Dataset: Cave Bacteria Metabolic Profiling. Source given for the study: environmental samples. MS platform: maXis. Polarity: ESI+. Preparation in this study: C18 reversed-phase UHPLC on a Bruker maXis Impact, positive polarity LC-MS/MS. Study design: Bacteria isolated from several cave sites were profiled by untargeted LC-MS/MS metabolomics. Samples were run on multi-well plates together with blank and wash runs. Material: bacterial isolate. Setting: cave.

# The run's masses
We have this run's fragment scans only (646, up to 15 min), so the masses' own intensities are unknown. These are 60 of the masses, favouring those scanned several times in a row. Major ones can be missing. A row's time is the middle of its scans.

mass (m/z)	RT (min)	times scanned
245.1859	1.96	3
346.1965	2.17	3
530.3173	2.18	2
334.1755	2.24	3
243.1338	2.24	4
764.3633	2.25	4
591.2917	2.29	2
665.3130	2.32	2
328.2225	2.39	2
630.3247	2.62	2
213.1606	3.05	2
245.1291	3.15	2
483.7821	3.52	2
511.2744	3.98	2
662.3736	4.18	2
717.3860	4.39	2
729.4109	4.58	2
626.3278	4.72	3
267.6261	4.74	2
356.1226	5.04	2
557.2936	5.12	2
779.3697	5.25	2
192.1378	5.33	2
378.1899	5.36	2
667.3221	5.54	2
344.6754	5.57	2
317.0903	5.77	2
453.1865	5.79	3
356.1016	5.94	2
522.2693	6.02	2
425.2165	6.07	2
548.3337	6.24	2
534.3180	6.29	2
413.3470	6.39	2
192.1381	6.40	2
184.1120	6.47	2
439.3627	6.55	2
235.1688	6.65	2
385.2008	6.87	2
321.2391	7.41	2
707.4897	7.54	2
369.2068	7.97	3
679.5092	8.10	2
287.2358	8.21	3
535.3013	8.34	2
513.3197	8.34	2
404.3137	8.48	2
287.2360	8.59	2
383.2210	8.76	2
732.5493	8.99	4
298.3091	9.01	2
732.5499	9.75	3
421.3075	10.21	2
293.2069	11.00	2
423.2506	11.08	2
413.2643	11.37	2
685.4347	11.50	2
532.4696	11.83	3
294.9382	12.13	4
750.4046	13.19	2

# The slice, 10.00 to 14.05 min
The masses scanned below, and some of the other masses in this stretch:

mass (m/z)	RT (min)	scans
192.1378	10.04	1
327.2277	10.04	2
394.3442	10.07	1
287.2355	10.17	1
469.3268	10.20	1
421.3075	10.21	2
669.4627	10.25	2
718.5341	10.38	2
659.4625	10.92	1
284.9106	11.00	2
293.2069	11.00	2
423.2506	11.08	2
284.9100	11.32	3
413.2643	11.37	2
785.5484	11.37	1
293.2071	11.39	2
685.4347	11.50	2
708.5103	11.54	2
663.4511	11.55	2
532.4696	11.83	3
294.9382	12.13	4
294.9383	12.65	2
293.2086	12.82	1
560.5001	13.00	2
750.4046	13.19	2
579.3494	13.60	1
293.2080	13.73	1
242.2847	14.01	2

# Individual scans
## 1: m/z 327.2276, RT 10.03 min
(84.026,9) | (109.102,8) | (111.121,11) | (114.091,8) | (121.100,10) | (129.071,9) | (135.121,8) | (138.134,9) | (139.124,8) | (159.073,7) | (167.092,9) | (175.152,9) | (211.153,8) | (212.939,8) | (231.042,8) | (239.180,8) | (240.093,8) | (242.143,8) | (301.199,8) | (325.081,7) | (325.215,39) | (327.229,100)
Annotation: Ion formula probably C20H32NaO2+. Another ion of the same compound would help confirm this.

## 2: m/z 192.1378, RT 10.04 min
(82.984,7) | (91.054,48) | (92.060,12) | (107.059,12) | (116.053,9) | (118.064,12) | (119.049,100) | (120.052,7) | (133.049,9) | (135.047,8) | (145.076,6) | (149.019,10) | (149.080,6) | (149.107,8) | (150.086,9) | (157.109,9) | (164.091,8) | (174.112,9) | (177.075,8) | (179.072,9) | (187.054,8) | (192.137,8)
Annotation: Ion C12H18NO+, likely [M+H]+ of C12H17NO; structure open. Likely class: Benzene and substituted derivatives.
Possible structures for C12H17NO [M+H]+ (probability):
  25% DEET, CCN(CC)C(=O)c1cccc(C)c1
  4% N,N-diethyl-2-methylbenzamide, CCN(CC)C(=O)c1ccccc1C
  71% other
Peak assignments:
  91.054 C7H7+
  118.064 C8H8N+
  119.049 C8H7O+
  192.137 C12H18NO+ precursor

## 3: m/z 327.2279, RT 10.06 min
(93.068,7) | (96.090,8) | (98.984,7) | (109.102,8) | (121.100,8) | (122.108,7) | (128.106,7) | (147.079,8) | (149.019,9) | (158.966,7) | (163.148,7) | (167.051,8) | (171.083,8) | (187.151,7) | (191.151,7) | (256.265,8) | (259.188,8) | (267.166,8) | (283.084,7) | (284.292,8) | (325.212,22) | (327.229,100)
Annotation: Ion formula probably C20H32NaO2+. Another ion of the same compound would help confirm this.

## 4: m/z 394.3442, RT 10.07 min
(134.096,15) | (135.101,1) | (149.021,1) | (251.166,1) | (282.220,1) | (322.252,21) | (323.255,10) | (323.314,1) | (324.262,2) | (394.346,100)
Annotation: Tentatively DODPA, CC(C)(C)CC(C)(C)c1ccc(Nc2ccc(C(C)(C)CC(C)(C)C)cc2)cc1 (C28H43N, [M+H]+). Likely class: Benzene and substituted derivatives.
Possible structures for C28H43N [M+H]+ (probability):
  69% DODPA, CC(C)(C)CC(C)(C)c1ccc(Nc2ccc(C(C)(C)CC(C)(C)C)cc2)cc1
  12% CCCCCC(C)(C)c1ccc(Nc2ccc(C(C)(C)CCCCC)cc2)cc1
  4% CCC(C)(C)C(C)(C)c1ccc(Nc2ccc(C(C)(C)C(C)(C)CC)cc2)cc1
  15% other
Peak assignments:
  134.096 C9H12N+
  322.252 C23H32N+
  394.346 C28H44N+ precursor

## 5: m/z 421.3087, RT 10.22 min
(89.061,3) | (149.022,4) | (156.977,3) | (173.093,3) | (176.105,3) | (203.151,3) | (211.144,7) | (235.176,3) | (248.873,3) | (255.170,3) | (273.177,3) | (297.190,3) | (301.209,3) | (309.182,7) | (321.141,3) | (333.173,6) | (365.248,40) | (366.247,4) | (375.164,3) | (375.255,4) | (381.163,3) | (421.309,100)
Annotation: Mass differences fit C4H8 to 365.248. Small ions: 89.061 C4H9O2+.

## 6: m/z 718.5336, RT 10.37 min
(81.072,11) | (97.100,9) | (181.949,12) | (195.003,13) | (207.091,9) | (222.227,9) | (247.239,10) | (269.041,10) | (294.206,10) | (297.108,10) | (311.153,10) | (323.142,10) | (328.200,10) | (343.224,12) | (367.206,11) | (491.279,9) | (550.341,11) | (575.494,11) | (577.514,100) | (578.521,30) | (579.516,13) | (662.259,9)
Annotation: Fragments are those of a phosphatidylethanolamine. Mass fits PE 34:1, C39H76NO8P, as [M+H]+. Sum composition; the individual chains are not resolved.
Peak assignments:
  81.072 C6H9+
  97.100 C7H13+
  181.949 C2HNO7P+
  195.003 C5H8O6P+
  294.206 C17H28NO3+
  491.279 C24H44O8P+
  579.516 C33H72O5P+

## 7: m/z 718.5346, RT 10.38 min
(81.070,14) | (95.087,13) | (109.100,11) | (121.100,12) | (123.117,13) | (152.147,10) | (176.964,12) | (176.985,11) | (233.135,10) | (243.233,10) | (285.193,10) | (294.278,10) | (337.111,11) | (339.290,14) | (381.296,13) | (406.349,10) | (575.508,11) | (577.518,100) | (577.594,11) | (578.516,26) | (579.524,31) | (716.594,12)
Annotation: Likely the lipid PE 34:1 (C39H76NO8P, [M+H]+).
Peak assignments:
  81.070 C6H9+
  95.087 C7H11+
  109.100 C8H13+
  121.100 C9H13+
  123.117 C9H15+
  233.135 C18H17+
  243.233 C15H31O2+
  294.278 C19H36NO+
  339.290 C21H39O3+
  575.508 C37H67O4+
  577.518 C37H69O4+
  578.516 C36H68NO4+

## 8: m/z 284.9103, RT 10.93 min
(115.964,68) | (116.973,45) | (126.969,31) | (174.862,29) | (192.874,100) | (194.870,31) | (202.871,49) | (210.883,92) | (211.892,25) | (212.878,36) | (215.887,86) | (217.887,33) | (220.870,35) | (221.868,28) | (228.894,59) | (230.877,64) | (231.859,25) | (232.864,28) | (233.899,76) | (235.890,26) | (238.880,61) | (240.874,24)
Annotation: Likely inorganic or metal-containing ion.

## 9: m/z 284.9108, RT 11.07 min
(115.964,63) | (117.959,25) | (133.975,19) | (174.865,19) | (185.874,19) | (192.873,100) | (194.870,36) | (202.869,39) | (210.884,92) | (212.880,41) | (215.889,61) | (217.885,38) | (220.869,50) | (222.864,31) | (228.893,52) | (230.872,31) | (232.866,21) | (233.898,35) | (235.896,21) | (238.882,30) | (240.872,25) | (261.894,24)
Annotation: Likely inorganic or metal-containing ion.

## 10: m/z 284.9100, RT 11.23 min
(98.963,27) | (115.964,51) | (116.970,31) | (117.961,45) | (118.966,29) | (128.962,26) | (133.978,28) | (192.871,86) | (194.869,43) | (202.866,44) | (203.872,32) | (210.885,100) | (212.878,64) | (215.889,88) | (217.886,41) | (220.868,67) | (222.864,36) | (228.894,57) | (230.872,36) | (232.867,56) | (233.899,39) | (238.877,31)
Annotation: Likely inorganic or metal-containing ion.

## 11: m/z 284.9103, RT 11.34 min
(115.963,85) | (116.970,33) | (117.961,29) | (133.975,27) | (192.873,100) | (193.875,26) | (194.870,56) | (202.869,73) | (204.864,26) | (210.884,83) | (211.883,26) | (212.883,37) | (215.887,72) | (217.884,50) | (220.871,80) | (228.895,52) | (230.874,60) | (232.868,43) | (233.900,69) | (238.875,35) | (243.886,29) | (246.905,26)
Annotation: Likely inorganic or metal-containing ion.

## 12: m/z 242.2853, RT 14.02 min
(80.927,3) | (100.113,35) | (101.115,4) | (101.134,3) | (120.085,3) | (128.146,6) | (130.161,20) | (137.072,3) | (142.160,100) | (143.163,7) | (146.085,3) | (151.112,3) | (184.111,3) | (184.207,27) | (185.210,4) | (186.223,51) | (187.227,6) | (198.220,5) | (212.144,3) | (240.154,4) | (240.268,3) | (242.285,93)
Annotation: [M]+ of C16H36N: Tetrabutylammonium, CCCC[N+](CCCC)(CCCC)CCCC. Likely class: Organonitrogen compounds.
Possible structures for C16H36N [M]+ (probability):
  94% Tetrabutylammonium, CCCC[N+](CCCC)(CCCC)CCCC
  6% other
Peak assignments:
  100.113 C6H14N+
  142.160 C9H20N+
  184.207 C12H26N+
  186.223 C12H28N+
  198.220 C13H28N+
  242.285 C16H36N+ precursor

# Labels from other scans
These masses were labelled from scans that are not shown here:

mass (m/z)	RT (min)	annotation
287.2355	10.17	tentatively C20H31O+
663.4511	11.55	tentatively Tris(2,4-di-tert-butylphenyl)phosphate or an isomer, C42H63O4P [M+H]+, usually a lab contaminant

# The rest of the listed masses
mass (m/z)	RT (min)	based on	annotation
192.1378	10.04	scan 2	probably C12H17NO [M+H]+
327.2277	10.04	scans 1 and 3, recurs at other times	tentatively C20H32NaO2+ (perhaps background, or a peak's tail)
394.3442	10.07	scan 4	tentatively DODPA, C28H43N [M+H]+, usually a lab contaminant
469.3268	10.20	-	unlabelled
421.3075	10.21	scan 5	unlabelled
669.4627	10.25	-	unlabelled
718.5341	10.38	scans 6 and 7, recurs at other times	PE 34:1, C39H76NO8P [M+H]+ (perhaps background, or a peak's tail)
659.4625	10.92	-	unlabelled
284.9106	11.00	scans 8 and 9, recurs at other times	probably an inorganic or metal-containing ion (perhaps background, or a peak's tail)
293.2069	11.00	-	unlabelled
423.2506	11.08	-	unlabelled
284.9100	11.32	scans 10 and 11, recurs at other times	probably an inorganic or metal-containing ion (perhaps background, or a peak's tail)
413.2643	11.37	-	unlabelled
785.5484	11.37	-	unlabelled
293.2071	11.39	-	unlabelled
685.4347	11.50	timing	probably [M+Na]+ of the molecule that gives 663.4511 (tentatively Tris(2,4-di-tert-butylphenyl)phosphate or an isomer), usually a lab contaminant
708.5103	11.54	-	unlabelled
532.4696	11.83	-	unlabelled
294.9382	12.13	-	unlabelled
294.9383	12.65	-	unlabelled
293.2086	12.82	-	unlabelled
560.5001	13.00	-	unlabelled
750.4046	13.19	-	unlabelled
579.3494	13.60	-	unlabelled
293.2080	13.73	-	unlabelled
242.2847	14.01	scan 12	Tetrabutylammonium, C16H36N [M]+, usually a lab contaminant

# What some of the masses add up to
- At 11.55 min, 2 masses probably come from one molecule, tentatively Tris(2,4-di-tert-butylphenyl)phosphate or an isomer (C42H63O4P), usually a lab contaminant: 663.4511 [M+H]+ and 685.4347 [M+Na]+.